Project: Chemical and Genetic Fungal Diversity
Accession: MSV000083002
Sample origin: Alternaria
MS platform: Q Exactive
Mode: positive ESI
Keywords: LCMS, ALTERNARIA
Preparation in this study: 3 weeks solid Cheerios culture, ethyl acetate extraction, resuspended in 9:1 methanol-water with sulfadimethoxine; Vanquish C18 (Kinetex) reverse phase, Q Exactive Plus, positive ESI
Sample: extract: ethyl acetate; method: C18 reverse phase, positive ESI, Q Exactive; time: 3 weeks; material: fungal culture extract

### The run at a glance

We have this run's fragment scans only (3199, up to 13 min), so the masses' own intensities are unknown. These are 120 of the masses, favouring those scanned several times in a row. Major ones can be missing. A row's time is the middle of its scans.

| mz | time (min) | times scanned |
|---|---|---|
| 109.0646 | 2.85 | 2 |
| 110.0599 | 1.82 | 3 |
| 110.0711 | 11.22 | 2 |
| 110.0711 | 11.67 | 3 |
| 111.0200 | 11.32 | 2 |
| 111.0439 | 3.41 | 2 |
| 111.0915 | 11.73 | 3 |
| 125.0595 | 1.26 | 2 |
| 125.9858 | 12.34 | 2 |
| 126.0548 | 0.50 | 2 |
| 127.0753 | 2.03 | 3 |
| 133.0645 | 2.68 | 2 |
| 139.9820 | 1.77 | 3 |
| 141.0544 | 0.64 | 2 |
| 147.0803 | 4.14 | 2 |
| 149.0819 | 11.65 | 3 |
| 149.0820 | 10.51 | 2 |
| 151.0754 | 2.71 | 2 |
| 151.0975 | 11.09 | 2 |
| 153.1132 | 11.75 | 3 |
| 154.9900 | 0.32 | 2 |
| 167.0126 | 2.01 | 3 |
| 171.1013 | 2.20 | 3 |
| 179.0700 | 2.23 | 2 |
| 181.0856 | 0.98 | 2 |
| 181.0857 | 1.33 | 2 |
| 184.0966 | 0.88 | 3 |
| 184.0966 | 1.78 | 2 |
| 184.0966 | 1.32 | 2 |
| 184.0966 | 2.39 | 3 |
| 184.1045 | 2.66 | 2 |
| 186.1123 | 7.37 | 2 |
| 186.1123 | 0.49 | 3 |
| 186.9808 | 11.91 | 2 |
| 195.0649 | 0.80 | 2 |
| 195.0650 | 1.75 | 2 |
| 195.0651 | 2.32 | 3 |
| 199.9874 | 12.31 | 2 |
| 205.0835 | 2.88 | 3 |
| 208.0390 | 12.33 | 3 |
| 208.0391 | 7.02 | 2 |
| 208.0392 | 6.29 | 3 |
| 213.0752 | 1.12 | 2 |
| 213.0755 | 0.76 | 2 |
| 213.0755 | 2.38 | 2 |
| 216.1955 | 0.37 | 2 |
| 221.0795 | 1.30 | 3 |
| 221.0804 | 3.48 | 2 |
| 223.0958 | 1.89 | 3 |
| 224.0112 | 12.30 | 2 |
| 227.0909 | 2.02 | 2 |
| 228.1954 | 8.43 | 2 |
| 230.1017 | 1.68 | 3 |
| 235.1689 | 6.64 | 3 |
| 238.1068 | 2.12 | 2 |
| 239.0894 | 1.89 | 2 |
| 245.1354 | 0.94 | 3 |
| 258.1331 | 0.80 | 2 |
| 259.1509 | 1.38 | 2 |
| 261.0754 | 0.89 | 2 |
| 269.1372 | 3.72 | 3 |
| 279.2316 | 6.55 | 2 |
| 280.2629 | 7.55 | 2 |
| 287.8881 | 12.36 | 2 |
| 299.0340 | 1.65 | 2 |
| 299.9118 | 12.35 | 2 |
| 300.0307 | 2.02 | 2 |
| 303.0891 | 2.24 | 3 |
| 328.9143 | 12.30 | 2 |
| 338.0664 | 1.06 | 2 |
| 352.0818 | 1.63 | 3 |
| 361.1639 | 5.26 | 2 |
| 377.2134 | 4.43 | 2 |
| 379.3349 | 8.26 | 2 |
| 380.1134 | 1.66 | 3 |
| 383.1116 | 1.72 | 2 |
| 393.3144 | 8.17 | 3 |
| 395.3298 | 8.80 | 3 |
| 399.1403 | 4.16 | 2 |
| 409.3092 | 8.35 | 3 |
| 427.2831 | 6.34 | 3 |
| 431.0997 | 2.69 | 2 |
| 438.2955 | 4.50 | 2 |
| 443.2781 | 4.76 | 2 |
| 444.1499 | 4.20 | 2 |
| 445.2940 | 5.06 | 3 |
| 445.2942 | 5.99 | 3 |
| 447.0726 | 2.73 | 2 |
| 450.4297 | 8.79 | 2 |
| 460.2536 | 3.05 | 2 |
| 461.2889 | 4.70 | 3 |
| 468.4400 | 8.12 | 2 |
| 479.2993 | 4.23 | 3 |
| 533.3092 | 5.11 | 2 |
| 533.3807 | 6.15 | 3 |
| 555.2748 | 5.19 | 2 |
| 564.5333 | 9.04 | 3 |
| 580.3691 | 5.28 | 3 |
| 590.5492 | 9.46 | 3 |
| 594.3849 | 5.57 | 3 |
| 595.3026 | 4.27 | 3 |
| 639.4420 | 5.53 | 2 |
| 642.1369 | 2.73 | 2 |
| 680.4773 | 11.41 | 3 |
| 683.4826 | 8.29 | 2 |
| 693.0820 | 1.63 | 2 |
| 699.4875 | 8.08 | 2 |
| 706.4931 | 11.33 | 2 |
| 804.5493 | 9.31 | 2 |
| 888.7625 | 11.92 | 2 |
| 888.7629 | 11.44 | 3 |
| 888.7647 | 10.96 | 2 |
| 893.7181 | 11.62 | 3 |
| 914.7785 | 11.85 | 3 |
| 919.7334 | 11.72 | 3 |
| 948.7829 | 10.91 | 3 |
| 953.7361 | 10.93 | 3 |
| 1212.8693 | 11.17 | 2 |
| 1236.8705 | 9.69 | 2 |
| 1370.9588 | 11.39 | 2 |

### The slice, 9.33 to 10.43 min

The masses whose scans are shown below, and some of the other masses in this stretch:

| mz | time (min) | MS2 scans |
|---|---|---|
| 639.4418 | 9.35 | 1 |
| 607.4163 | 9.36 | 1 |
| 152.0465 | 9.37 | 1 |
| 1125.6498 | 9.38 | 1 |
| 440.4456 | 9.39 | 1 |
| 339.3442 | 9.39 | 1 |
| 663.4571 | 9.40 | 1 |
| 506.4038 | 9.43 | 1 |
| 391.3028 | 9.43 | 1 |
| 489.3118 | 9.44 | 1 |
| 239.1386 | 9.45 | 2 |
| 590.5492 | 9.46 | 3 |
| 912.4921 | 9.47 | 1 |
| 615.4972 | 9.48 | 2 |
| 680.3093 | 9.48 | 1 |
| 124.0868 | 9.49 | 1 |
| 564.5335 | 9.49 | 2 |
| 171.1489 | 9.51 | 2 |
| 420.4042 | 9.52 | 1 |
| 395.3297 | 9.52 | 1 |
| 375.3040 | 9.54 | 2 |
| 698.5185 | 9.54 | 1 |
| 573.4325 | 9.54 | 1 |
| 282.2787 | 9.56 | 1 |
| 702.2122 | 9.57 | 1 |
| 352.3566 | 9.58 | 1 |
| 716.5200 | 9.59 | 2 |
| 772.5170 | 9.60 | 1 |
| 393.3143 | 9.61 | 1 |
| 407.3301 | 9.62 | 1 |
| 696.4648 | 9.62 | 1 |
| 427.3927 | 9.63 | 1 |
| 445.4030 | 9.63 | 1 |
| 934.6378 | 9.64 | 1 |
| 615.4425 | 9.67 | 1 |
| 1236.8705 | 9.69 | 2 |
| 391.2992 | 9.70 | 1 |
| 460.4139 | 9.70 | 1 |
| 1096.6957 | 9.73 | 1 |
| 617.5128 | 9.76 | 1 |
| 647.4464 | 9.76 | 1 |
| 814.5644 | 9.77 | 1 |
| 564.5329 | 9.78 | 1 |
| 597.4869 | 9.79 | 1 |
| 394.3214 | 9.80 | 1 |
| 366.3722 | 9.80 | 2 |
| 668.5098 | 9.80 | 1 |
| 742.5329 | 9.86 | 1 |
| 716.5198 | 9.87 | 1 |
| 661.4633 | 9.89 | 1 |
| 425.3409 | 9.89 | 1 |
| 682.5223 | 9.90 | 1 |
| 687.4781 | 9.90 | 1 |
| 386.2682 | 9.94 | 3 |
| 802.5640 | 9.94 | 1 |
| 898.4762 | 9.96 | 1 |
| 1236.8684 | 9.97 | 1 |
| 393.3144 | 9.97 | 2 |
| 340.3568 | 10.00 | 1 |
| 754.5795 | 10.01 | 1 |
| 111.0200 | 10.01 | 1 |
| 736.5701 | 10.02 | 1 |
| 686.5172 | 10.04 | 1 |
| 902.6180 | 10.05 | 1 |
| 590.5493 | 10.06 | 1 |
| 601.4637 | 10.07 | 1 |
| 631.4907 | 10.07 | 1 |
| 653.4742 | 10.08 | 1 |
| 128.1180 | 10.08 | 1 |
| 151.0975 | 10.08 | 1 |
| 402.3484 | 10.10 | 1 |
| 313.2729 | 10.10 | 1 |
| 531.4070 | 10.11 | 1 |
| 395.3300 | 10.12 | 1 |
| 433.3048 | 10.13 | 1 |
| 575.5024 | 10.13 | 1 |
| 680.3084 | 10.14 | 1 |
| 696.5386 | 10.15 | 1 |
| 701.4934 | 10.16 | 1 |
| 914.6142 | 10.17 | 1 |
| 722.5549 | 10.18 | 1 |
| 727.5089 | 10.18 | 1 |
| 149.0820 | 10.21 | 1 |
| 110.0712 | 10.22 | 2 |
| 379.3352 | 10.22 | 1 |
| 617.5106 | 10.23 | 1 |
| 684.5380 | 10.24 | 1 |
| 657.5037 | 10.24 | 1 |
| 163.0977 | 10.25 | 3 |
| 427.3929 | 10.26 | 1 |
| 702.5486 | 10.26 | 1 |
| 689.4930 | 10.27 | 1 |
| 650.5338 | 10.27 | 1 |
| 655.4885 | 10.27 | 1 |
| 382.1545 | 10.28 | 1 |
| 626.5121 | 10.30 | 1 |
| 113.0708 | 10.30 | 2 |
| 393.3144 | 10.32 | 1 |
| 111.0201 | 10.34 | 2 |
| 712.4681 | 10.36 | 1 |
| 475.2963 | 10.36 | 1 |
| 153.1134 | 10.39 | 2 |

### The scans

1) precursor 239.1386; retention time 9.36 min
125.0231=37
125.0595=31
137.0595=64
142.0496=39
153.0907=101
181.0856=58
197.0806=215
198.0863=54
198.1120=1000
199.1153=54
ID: Ion formula probably C12H19N2O3+. Estimated probability 0.87.
Fragment ions: 137.0595 C8H9O2+ (loss of C4H10N2O) | 153.0907 C9H13O2+ (loss of C3H6N2O) | 181.0856 C10H13O3+ (loss of C2H6N2) | 198.1120 C10H16NO3+ (loss of C2H3N)

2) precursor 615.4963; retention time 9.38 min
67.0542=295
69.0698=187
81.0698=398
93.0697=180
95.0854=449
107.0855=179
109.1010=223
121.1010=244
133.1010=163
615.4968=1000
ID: Likely formula C39H66O5 ([M+H]+, ion C39H67O5+). Estimated probability 0.82.
Fragment ions: 67.0542 C5H7+ | 69.0698 C5H9+ | 81.0698 C6H9+ | 93.0697 C7H9+ | 95.0854 C7H11+ | 107.0855 C8H11+ | 109.1010 C8H13+ | 121.1010 C9H13+ | 133.1010 C10H13+ | 615.4968 precursor

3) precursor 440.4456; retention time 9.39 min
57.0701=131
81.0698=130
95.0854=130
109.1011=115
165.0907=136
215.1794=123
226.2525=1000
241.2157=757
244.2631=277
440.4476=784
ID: Likely formula C28H57NO2 ([M+H]+, ion C28H58NO2+). Estimated probability 0.93. Likely class: Fatty Acyls.
Fragment ions: 57.0701 C4H9+ | 81.0698 C6H9+ | 95.0854 C7H11+ | 109.1011 C8H13+ | 226.2525 C15H32N+ | 241.2157 C15H29O2+ (loss of C13H29N) | 244.2631 C15H34NO+ (loss of C13H24O) | 440.4476 precursor

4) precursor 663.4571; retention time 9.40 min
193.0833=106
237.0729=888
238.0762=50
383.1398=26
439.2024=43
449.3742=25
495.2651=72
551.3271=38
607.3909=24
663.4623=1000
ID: Ion formula probably C40H64NaO6+. This ion alone may not settle the call. Estimated probability 0.77.
Fragment ions: 193.0833 C9H14NaO3+ | 237.0729 C10H14NaO5+ | 663.4623 precursor

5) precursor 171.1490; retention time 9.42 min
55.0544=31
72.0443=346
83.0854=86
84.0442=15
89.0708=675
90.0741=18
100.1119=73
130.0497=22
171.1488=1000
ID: Tentatively 3-Cyclohexyl-1,1-dimethylurea, CN(C)C(=O)NC1CCCCC1 (C9H18N2O, [M+H]+). Estimated probability 0.65.
Fragment ions: 55.0544 C4H7+ (loss of C5H12N2O) | 72.0443 C3H6NO+ (loss of C6H13N) | 83.0854 C6H11+ (loss of C3H8N2O) | 89.0708 C3H9N2O+ (loss of C6H10) | 100.1119 C6H14N+ (loss of C3H5NO) | 171.1488 precursor
Structure candidates for C9H18N2O [M+H]+, most likely first: 3-Cyclohexyl-1,1-dimethylurea, CN(C)C(=O)NC1CCCCC1 0.65 | none of these 0.35

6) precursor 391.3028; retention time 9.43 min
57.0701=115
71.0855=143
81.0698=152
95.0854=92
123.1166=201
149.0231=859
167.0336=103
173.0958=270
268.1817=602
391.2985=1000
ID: Small ions: 123.1166 C9H15+, 95.0854 C7H11+, 81.0698 C6H9+, 71.0855 C5H11+, 57.0701 C4H9+. No confident formula. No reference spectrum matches.

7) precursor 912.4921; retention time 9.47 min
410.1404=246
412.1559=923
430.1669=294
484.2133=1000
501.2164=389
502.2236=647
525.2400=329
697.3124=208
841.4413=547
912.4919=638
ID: No confident formula. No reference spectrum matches.

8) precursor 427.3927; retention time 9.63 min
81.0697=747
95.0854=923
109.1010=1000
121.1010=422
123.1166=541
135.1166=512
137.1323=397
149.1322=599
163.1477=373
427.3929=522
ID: The ion is C30H51O+. Estimated probability 1.00. Likely class: Prenol lipids.
Fragment ions: 81.0697 C6H9+ | 95.0854 C7H11+ | 109.1010 C8H13+ | 121.1010 C9H13+ | 123.1166 C9H15+ | 135.1166 C10H15+ | 137.1323 C10H17+ | 149.1322 C11H17+ | 163.1477 C12H19+ | 427.3929 precursor

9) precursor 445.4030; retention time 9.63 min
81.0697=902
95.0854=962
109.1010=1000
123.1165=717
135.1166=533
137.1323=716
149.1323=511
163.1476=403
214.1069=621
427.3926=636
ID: Likely formula C30H52O2 ([M+H]+, ion C30H53O2+). Estimated probability 0.72.
Fragment ions: 81.0697 C6H9+ | 95.0854 C7H11+ | 109.1010 C8H13+ | 123.1165 C9H15+ | 135.1166 C10H15+ | 137.1323 C10H17+ | 149.1323 C11H17+ | 163.1476 C12H19+ | 427.3926 C30H51O+ (loss of H2O)

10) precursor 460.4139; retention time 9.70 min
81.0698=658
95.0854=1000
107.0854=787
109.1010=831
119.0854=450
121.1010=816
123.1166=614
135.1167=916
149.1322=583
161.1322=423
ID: The ion is C30H54NO2+. Estimated probability 1.00. Likely class: Prenol lipids.
Fragment ions: 81.0698 C6H9+ | 95.0854 C7H11+ | 107.0854 C8H11+ | 109.1010 C8H13+ | 119.0854 C9H11+ | 121.1010 C9H13+ | 123.1166 C9H15+ | 135.1167 C10H15+ | 149.1322 C11H17+ | 161.1322 C12H17+

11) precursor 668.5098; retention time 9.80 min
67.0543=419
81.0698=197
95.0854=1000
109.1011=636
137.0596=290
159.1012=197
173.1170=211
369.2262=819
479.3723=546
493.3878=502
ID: Ion formula probably C38H70NO8+.
Fragment ions: 67.0543 C5H7+ | 81.0698 C6H9+ | 95.0854 C7H11+ | 109.1011 C8H13+ | 137.0596 C8H9O2+ | 159.1012 C8H15O3+ | 173.1170 C9H17O3+ | 369.2262 C20H33O6+ | 479.3723 C29H51O5+ (loss of C9H19NO3) | 493.3878 C30H53O5+ (loss of C8H17NO3)

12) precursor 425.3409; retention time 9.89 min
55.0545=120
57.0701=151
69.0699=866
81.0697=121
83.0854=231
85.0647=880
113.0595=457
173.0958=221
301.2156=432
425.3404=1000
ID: Likely formula C29H44O2 ([M+H]+, ion C29H45O2+). Estimated probability 0.81. Likely class: Steroids and steroid derivatives.
Fragment ions: 55.0545 C4H7+ | 57.0701 C4H9+ | 69.0699 C5H9+ | 81.0697 C6H9+ | 83.0854 C6H11+ | 85.0647 C5H9O+ | 113.0595 C6H9O2+ | 173.0958 C12H13O+ | 301.2156 C20H29O2+ (loss of C9H16) | 425.3404 precursor

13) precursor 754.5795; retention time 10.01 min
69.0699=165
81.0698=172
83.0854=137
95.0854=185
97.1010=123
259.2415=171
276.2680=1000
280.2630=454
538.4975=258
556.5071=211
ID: Likely formula C43H79NO9 ([M+H]+, ion C43H80NO9+). Estimated probability 0.91.
Fragment ions: 69.0699 C5H9+ | 81.0698 C6H9+ | 83.0854 C6H11+ | 95.0854 C7H11+ | 97.1010 C7H13+ | 259.2415 C19H31+ | 276.2680 C19H34N+ | 280.2630 C18H34NO+ | 556.5071 C37H66NO2+ (loss of C6H14O7)

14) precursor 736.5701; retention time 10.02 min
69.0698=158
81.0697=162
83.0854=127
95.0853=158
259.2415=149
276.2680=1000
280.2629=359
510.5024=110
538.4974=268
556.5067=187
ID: Elutes with scan 13, and the two masses fit one molecule, C43H79NO9, as [M+H]+ there and [M+H-H2O]+ here. So this ion is probably C43H78NO8+.
Fragment ions: 69.0698 C5H9+ | 81.0697 C6H9+ | 83.0854 C6H11+ | 95.0853 C7H11+ | 259.2415 C19H31+ | 276.2680 C19H34N+ | 280.2629 C18H34NO+ | 510.5024 C36H64N+ | 538.4974 C37H64NO+ (loss of C6H14O7) | 556.5067 C37H66NO2+ (loss of C6H12O6)

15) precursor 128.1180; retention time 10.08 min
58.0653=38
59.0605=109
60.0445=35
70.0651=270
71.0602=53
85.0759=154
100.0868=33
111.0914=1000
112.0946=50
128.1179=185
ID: The ion is C6H14N3+. Estimated probability 1.00.
Fragment ions: 59.0605 C2H7N2+ (loss of C4H7N) | 70.0651 C4H8N+ (loss of C2H6N2) | 71.0602 C3H7N2+ (loss of C3H7N) | 85.0759 C4H9N2+ (loss of C2H5N) | 111.0914 C6H11N2+ (loss of NH3) | 128.1179 precursor
Structure candidates for C6H13N3 [M+H]+, most likely first: 2-(2-methyl-4,5-dihydroimidazol-1-yl)ethanamine, CC1=NCCN1CCN 0.10 | none of these 0.90

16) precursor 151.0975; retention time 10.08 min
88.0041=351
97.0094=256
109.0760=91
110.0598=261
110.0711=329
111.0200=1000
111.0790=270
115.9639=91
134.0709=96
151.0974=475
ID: Ion formula probably C7H11N4+. Some main peaks are unassigned, so the spectrum may be mixed.

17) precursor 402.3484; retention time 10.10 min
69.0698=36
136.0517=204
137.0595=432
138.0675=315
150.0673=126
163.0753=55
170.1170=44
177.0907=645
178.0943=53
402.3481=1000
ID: Small ions: 170.1170 C9H16NO2+, 69.0698 C5H9+. Candidate ion formulas, none certain: C23H49NO2P+ 0.12. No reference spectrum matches.

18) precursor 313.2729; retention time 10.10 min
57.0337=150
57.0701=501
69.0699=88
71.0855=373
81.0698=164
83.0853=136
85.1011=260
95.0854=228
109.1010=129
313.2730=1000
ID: The ion is C19H37O3+. Estimated probability 1.00. Likely class: Glycerolipids.
Fragment ions: 57.0337 C3H5O+ | 57.0701 C4H9+ | 69.0699 C5H9+ | 71.0855 C5H11+ | 81.0698 C6H9+ | 83.0853 C6H11+ | 85.1011 C6H13+ | 95.0854 C7H11+ | 109.1010 C8H13+ | 313.2730 precursor

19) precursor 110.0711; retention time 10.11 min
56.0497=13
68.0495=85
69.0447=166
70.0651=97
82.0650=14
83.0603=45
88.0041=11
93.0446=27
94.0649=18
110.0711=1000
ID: The ion is C5H8N3+. Estimated probability 1.00.
Fragment ions: 56.0497 C3H6N+ (loss of C2H2N2) | 68.0495 C4H6N+ (loss of CH2N2) | 69.0447 C3H5N2+ (loss of C2H3N) | 70.0651 C4H8N+ (loss of CN2) | 83.0603 C4H7N2+ (loss of HCN) | 93.0446 C5H5N2+ (loss of NH3) | 110.0711 precursor

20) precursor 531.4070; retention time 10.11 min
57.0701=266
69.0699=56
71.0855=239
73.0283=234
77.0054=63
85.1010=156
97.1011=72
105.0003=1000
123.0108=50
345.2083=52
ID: [M+H]+ of C30H58O5S; probably CCCCCCCCCCCCOC(=O)CCSCCC(=O)OCCCCCCC(O)CCCCC or a near isomer. Estimated probability 0.87. Likely class: Carboxylic acids and derivatives.
Fragment ions: 57.0701 C4H9+ | 69.0699 C5H9+ | 71.0855 C5H11+ | 73.0283 C3H5O2+ | 77.0054 C2H5OS+ | 85.1010 C6H13+ | 97.1011 C7H13+ | 105.0003 C3H5O2S+ | 123.0108 C3H7O3S+ | 345.2083 C18H33O4S+ (loss of C12H26O)

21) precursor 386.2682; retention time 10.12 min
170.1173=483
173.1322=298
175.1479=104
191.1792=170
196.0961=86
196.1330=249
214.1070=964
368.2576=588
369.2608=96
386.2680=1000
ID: Likely formula C24H35NO3 ([M+H]+, ion C24H36NO3+). Estimated probability 0.92.
Fragment ions: 170.1173 C9H16NO2+ | 173.1322 C13H17+ | 175.1479 C13H19+ | 191.1792 C14H23+ (loss of C10H13NO3) | 196.0961 C10H14NO3+ (loss of C14H22) | 196.1330 C11H18NO2+ (loss of C13H18O) | 368.2576 C24H34NO2+ (loss of H2O) | 386.2680 precursor

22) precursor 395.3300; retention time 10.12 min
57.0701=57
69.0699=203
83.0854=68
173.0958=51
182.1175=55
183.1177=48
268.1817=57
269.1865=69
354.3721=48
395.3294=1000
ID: Likely formula C28H42O ([M+H]+, ion C28H43O+). Estimated probability 0.71.
Fragment ions: 57.0701 C4H9+ | 69.0699 C5H9+ | 83.0854 C6H11+ | 173.0958 C12H13O+ | 268.1817 C19H24O+• | 395.3294 precursor
Structure candidates for C28H42O [M+H]+, most likely first: CC(C)C(C)CCC(C)C1CCC2=C3C=CC4=CC(=O)CCC4(C)C3CCC21C 0.28 | none of these 0.72

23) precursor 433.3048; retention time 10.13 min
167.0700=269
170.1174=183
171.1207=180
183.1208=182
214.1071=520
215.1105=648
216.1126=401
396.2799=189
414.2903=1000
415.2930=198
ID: Ion formula probably C25H41N2O4+. This ion alone may not settle the call.

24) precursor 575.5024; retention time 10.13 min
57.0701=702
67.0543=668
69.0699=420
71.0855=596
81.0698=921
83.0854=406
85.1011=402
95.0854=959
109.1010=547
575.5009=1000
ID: The ion is C37H67O4+. Estimated probability 1.00. Likely class: Glycerolipids.
Fragment ions: 57.0701 C4H9+ | 67.0543 C5H7+ | 69.0699 C5H9+ | 71.0855 C5H11+ | 81.0698 C6H9+ | 83.0854 C6H11+ | 85.1011 C6H13+ | 95.0854 C7H11+ | 109.1010 C8H13+ | 575.5009 precursor

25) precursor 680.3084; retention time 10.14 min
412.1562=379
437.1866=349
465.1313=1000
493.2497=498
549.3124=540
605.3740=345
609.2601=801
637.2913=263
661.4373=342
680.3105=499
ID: No confident formula. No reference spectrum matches.

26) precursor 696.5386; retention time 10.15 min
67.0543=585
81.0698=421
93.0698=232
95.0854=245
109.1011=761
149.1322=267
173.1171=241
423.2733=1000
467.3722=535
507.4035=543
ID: Ion formula probably C40H74NO8+.
Fragment ions: 67.0543 C5H7+ | 81.0698 C6H9+ | 93.0698 C7H9+ | 95.0854 C7H11+ | 109.1011 C8H13+ | 149.1322 C11H17+ | 173.1171 C9H17O3+ | 423.2733 C24H39O6+ | 467.3722 C28H51O5+ | 507.4035 C31H55O5+ (loss of C9H19NO3)

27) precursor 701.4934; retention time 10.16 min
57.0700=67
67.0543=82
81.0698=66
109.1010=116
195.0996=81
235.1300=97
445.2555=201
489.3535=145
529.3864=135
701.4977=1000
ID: Ion formula probably C40H70NaO8+. Estimated probability 0.56.
Fragment ions: 57.0700 C4H9+ | 67.0543 C5H7+ | 81.0698 C6H9+ | 109.1010 C8H13+ | 195.0996 C9H16NaO3+ | 235.1300 C12H20NaO3+ | 445.2555 C24H38NaO6+ | 489.3535 C28H50NaO5+ | 701.4977 precursor

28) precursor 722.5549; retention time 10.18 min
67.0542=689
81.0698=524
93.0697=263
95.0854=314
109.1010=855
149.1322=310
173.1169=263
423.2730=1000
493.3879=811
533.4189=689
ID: Ion formula probably C42H76NO8+.
Fragment ions: 67.0542 C5H7+ | 81.0698 C6H9+ | 93.0697 C7H9+ | 95.0854 C7H11+ | 109.1010 C8H13+ | 149.1322 C11H17+ | 173.1169 C9H17O3+ | 423.2730 C24H39O6+ | 493.3879 C30H53O5+ | 533.4189 C33H57O5+ (loss of C9H19NO3)

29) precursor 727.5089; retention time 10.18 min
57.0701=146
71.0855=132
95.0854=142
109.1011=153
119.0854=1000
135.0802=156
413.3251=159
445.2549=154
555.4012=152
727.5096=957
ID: Ion formula probably C42H72NaO8+.
Fragment ions: 57.0701 C4H9+ | 71.0855 C5H11+ | 95.0854 C7H11+ | 109.1011 C8H13+ | 119.0854 C9H11+ | 135.0802 C9H11O+ | 413.3251 C24H45O5+ | 445.2549 C24H38NaO6+ | 555.4012 C33H56NaO5+ (loss of C9H16O3) | 727.5096 precursor

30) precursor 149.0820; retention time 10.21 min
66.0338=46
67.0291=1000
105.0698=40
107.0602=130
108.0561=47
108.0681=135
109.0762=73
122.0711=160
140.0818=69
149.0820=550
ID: The ion is C7H9N4+. Estimated probability 1.00.
Fragment ions: 66.0338 C4H4N+ (loss of C3H5N3) | 67.0291 C3H3N2+ (loss of C4H6N2) | 107.0602 C6H7N2+ (loss of CH2N2) | 108.0561 C5H6N3+ (loss of C2H3N) | 108.0681 C6H8N2+• | 109.0762 C6H9N2+ (loss of CN2) | 122.0711 C6H8N3+ (loss of HCN) | 149.0820 precursor

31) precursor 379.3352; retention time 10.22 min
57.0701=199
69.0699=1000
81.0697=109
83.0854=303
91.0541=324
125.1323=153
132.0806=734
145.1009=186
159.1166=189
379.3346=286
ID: The ion is C28H43+. Estimated probability 1.00. Likely class: Steroids and steroid derivatives.
Fragment ions: 57.0701 C4H9+ | 69.0699 C5H9+ | 81.0697 C6H9+ | 83.0854 C6H11+ | 91.0541 C7H7+ | 125.1323 C9H17+ | 145.1009 C11H13+ | 159.1166 C12H15+ | 379.3346 precursor
Structure candidates, most likely first: Ergosterol, CC(C)C(C)C=CC(C)C1CCC2C3=CC=C4CC(O)CCC4(C)C3CCC21C as [M+H-H2O]+ 0.26 | CC(C)C(C)C=CC(C)C1CCC2C3C(O)C=C4CC(O)CCC4(C)C3CCC12C as [M+H-2H2O]+ 0.08 | CC1=C(C=CC2=CCCC3(C)C2CCC3C(C)C=CC(C)C(C)C)CC(O)CC1 as [M+H-H2O]+ 0.04 | ergosta-7,22-diene-3beta,6beta-diol, CC(C)C(C)C=CC(C)C1CCC2C3=CC(O)C4CC(O)CCC4(C)C3CCC21C as [M+H-2H2O]+ 0.03 | none of these 0.59

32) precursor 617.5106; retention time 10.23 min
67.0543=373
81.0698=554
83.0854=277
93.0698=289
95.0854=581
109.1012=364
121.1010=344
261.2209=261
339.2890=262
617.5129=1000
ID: Ion formula probably C39H69O5+.
Fragment ions: 67.0543 C5H7+ | 81.0698 C6H9+ | 83.0854 C6H11+ | 93.0698 C7H9+ | 95.0854 C7H11+ | 109.1012 C8H13+ | 121.1010 C9H13+ | 261.2209 C18H29O+ | 339.2890 C21H39O3+ | 617.5129 precursor

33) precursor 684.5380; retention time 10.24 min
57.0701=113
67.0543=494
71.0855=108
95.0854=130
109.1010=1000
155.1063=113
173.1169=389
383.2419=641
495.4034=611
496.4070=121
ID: Ion formula probably C39H74NO8+.
Fragment ions: 57.0701 C4H9+ | 67.0543 C5H7+ | 71.0855 C5H11+ | 95.0854 C7H11+ | 109.1010 C8H13+ | 155.1063 C9H15O2+ | 173.1169 C9H17O3+ | 383.2419 C21H35O6+ | 495.4034 C30H55O5+ (loss of C9H19NO3)

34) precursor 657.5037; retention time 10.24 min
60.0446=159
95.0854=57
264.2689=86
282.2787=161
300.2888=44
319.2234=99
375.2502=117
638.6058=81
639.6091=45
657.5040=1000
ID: Ion formula probably C39H70NaO6+.

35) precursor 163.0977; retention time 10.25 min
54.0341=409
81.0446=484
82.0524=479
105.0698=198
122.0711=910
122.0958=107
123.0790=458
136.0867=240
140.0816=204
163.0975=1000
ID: The ion is C8H11N4+. Estimated probability 1.00.
Fragment ions: 54.0341 C3H4N+ (loss of C5H7N3) | 81.0446 C4H5N2+ (loss of C4H6N2) | 122.0711 C6H8N3+ (loss of C2H3N) | 123.0790 C6H9N3+• | 136.0867 C7H10N3+ (loss of HCN) | 163.0975 precursor

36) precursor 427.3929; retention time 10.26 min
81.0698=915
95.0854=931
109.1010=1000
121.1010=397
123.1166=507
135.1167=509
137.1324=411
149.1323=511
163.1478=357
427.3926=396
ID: Likely formula C30H50O ([M+H]+, ion C30H51O+). Estimated probability 0.94. Likely class: Prenol lipids.
Fragment ions: 81.0698 C6H9+ | 95.0854 C7H11+ | 109.1010 C8H13+ | 121.1010 C9H13+ | 123.1166 C9H15+ | 135.1167 C10H15+ | 137.1324 C10H17+ | 149.1323 C11H17+ | 163.1478 C12H19+ | 427.3926 precursor
Structure candidates for C30H50O [M+H]+, most likely first: Friedelin, CC1C(=O)CCC2C1(C)CCC1C2(C)CCC2(C)C3CC(C)(C)CCC3(C)CCC12C 0.29 | Germanicol, CC1(C)C=C2C3CCC4C5(C)CCC(O)C(C)(C)C5CCC4(C)C3(C)CCC2(C)CC1 0.08 | CC1C(=O)CCC2C1(C)CCC1(C)C3(C)CCC4(C)CCC(C)(C)CC4C3CCC21C 0.05 | CC1CC(C)(C)CC2C1CCC1(C)C3CCC4(C)C(C)C(=O)CCC4C3(C)CCC21C 0.03 | none of these 0.55

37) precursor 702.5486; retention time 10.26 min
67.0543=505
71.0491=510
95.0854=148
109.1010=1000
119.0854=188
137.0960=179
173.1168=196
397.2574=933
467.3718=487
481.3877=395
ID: Likely formula C39H72O9 ([M+NH4]+, ion C39H76NO9+). Estimated probability 0.92.
Fragment ions: 67.0543 C5H7+ | 71.0491 C4H7O+ | 95.0854 C7H11+ | 109.1010 C8H13+ | 119.0854 C9H11+ | 137.0960 C9H13O+ | 173.1168 C9H17O3+ | 467.3718 C28H51O5+ | 481.3877 C29H53O5+

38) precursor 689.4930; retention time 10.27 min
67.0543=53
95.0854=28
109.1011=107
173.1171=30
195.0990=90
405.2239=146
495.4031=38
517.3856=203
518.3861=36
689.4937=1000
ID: Ion formula probably C39H70NaO8+.
Fragment ions: 67.0543 C5H7+ | 95.0854 C7H11+ | 109.1011 C8H13+ | 173.1171 C9H17O3+ | 195.0990 C9H16NaO3+ | 405.2239 C21H34NaO6+ | 495.4031 C30H55O5+ (loss of C9H15NaO3) | 517.3856 C30H54NaO5+ (loss of C9H16O3) | 689.4937 precursor

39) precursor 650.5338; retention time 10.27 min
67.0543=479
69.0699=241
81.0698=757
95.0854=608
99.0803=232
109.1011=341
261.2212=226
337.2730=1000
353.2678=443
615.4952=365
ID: Ion formula probably C39H72NO6+.
Fragment ions: 67.0543 C5H7+ | 69.0699 C5H9+ | 81.0698 C6H9+ | 95.0854 C7H11+ | 99.0803 C6H11O+ | 109.1011 C8H13+ | 261.2212 C18H29O+ | 337.2730 C21H37O3+ | 353.2678 C21H37O4+ | 615.4952 C39H67O5+ (loss of H2O + NH3)

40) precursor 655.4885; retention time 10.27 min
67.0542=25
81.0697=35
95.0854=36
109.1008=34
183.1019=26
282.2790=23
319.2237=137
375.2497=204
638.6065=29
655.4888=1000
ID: Ion formula probably C39H68NaO6+.
Fragment ions: 67.0542 C5H7+ | 81.0697 C6H9+ | 95.0854 C7H11+ | 109.1008 C8H13+ | 183.1019 C10H15O3+ | 319.2237 C18H32NaO3+ | 375.2497 C21H36NaO4+ | 655.4888 precursor

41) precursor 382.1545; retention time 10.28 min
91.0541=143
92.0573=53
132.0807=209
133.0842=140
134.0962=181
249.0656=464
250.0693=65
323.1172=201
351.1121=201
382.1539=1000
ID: Level 3: C24H19N3O2 | [M+H]+ | Benzomalvin-A or isomer | CN1C(=O)c2ccccc2-n2c(nc3ccccc3c2=O)C1Cc1ccccc1. Class: Organoheterocyclic compounds > Pyrimidodiazepines.
Fragment ions: 134.0962 C9H12N+ | 249.0656 C15H9N2O2+ (loss of C9H11N) | 323.1172 C22H15N2O+ (loss of C2H5NO) | 351.1121 C23H15N2O2+ (loss of CH5N) | 382.1539 precursor

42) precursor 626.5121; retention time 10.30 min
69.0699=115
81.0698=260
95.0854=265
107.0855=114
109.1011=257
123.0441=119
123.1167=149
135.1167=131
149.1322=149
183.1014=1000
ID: Ion formula probably C38H69NNaO4+. This ion alone may not settle the call. Estimated probability 0.63.
Fragment ions: 69.0699 C5H9+ | 81.0698 C6H9+ | 95.0854 C7H11+ | 107.0855 C8H11+ | 109.1011 C8H13+ | 123.0441 C7H7O2+ | 123.1167 C9H15+ | 135.1167 C10H15+ | 149.1322 C11H17+ | 183.1014 C10H15O3+

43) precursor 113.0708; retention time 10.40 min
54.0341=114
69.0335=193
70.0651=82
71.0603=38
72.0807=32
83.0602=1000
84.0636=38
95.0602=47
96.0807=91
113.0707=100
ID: Likely formula C5H8N2O ([M+H]+, ion C5H9N2O+). Estimated probability 0.92.
Fragment ions: 54.0341 C3H4N+ (loss of C2H5NO) | 69.0335 C4H5O+ (loss of CH4N2) | 70.0651 C4H8N+ (loss of HNCO) | 83.0602 C4H7N2+ (loss of CH2O) | 95.0602 C5H7N2+ (loss of H2O) | 113.0707 precursor
Structure candidates for C5H8N2O [M+H]+, most likely first: 2H-pyrimidin-1-ylmethanol, OCN1C=CC=NC1 0.28 | none of these 0.72

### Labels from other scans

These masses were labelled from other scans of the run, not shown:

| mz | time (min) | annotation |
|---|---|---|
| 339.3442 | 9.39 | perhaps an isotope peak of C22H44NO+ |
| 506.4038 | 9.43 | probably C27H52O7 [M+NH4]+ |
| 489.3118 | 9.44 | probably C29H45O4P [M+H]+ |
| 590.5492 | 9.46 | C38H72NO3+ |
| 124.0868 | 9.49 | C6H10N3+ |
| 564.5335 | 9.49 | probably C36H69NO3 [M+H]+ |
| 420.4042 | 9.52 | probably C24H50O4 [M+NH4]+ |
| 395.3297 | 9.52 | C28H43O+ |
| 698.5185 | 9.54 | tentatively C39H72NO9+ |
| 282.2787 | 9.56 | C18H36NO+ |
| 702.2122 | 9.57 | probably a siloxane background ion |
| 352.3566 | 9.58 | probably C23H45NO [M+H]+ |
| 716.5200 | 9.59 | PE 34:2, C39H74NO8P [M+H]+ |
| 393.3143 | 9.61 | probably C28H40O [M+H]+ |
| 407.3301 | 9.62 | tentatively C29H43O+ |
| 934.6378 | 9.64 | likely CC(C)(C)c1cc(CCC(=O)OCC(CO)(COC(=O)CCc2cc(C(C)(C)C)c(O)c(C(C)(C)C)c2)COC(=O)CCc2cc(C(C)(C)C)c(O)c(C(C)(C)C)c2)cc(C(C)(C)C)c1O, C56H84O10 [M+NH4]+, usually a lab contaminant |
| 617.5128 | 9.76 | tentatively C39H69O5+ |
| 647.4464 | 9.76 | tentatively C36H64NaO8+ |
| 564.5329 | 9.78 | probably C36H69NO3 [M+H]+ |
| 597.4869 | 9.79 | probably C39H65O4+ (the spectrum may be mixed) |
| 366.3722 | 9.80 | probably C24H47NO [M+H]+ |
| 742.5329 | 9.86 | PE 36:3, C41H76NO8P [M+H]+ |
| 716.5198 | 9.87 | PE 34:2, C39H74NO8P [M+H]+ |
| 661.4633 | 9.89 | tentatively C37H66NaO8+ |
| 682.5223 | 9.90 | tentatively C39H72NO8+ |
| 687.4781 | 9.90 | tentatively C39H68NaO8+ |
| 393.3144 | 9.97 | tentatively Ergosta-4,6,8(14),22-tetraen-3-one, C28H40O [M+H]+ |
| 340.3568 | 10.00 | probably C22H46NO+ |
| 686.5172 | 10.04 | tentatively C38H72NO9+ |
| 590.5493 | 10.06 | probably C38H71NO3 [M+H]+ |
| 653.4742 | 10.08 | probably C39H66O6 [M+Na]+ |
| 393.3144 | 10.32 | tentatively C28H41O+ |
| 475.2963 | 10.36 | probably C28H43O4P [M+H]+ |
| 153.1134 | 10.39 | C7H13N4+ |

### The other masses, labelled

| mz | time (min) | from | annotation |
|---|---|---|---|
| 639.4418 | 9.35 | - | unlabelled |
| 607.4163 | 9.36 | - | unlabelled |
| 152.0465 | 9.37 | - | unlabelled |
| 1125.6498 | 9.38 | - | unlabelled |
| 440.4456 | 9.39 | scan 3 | probably C28H57NO2 [M+H]+ |
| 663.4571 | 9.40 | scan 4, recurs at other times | tentatively C40H64NaO6+ (perhaps background, or a peak's tail) |
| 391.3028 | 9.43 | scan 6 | unlabelled |
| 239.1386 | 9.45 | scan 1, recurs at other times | tentatively C12H19N2O3+ (perhaps background, or a peak's tail) |
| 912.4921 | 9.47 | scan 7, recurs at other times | unlabelled (perhaps background, or a peak's tail) |
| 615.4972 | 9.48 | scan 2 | probably C39H66O5 [M+H]+ |
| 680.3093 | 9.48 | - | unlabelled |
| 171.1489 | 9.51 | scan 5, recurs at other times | tentatively 3-Cyclohexyl-1,1-dimethylurea, C9H18N2O [M+H]+ (perhaps background, or a peak's tail) |
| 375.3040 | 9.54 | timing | probably [M+H-H2O]+ of the molecule that gives 393.3143 (C28H40O) |
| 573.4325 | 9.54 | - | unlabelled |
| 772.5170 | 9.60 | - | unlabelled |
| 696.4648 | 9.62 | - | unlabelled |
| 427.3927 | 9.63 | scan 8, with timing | probably [M+H-H2O]+ of the molecule that gives 445.4030 (C30H52O2) |
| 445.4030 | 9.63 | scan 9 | probably C30H52O2 [M+H]+ |
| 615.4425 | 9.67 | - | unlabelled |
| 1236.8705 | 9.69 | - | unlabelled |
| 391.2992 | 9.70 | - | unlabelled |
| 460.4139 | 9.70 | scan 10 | C30H54NO2+ |
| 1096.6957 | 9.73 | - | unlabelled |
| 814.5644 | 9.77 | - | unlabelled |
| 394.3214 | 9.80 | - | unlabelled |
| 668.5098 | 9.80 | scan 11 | tentatively C38H70NO8+ |
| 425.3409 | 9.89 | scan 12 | probably C29H44O2 [M+H]+ |
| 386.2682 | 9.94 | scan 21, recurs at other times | probably C24H35NO3 [M+H]+ (perhaps background, or a peak's tail) |
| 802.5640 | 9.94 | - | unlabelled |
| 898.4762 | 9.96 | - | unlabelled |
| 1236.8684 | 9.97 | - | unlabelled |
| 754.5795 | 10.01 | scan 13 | probably C43H79NO9 [M+H]+ |
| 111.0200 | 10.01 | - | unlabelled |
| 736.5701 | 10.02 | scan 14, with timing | probably [M+H-H2O]+ of the molecule that gives 754.5795 (C43H79NO9) |
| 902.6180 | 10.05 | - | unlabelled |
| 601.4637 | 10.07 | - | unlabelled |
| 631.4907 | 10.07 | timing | probably [M+H]+ of the molecule that gives 653.4742 (C39H66O6) |
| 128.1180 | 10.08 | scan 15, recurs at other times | C6H14N3+ (perhaps background, or a peak's tail) |
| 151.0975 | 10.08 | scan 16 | tentatively C7H11N4+ (the spectrum may be mixed) |
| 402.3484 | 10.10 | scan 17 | unlabelled |
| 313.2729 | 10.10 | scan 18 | C19H37O3+ |
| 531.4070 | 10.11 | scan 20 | likely CCCCCCCCCCCCOC(=O)CCSCCC(=O)OCCCCCCC(O)CCCCC or an isomer, C30H58O5S [M+H]+, usually a lab contaminant |
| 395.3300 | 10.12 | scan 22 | probably C28H42O [M+H]+ |
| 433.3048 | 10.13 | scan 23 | tentatively C25H41N2O4+ |
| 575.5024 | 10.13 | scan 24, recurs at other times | C37H67O4+ (perhaps background, or a peak's tail) |
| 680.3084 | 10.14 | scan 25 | unlabelled |
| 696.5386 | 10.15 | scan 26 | tentatively C40H74NO8+ |
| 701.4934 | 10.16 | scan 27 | tentatively C40H70NaO8+ |
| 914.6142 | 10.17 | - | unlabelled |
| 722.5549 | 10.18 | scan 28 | tentatively C42H76NO8+ |
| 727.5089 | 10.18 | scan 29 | tentatively C42H72NaO8+ |
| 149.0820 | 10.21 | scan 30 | C7H9N4+ |
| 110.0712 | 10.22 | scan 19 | C5H8N3+ |
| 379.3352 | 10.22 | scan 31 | C28H43+ |
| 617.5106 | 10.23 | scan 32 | tentatively C39H69O5+ |
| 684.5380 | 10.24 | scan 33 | tentatively C39H74NO8+ |
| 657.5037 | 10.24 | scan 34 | tentatively C39H70NaO6+ |
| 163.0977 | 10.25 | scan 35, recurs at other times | C8H11N4+ (perhaps background, or a peak's tail) |
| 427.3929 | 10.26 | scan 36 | probably C30H50O [M+H]+ |
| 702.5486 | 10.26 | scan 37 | probably C39H72O9 [M+NH4]+ |
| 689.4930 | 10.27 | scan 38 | tentatively C39H70NaO8+ |
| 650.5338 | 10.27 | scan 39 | tentatively C39H72NO6+ |
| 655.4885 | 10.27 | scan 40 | tentatively C39H68NaO6+ |
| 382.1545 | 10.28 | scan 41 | tentatively Benzomalvin-A or an isomer, C24H19N3O2 [M+H]+ |
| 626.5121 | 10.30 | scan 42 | tentatively C38H69NNaO4+ |
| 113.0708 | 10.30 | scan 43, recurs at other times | probably C5H8N2O [M+H]+ (perhaps background, or a peak's tail) |
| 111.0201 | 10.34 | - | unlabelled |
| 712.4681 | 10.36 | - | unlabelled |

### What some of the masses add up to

- At 9.61 min, 2 masses probably come from one molecule, C28H40O: 393.3143 [M+H]+ and 375.3040 [M+H-H2O]+.
- At 9.63 min, 2 masses probably come from one molecule, C30H52O2: 445.4030 [M+H]+ and 427.3927 [M+H-H2O]+.
- At 10.01 min, 2 masses probably come from one molecule, C43H79NO9: 754.5795 [M+H]+ and 736.5701 [M+H-H2O]+.
- At 10.08 min, 2 masses probably come from one molecule, C39H66O6: 653.4742 [M+Na]+ and 631.4907 [M+H]+.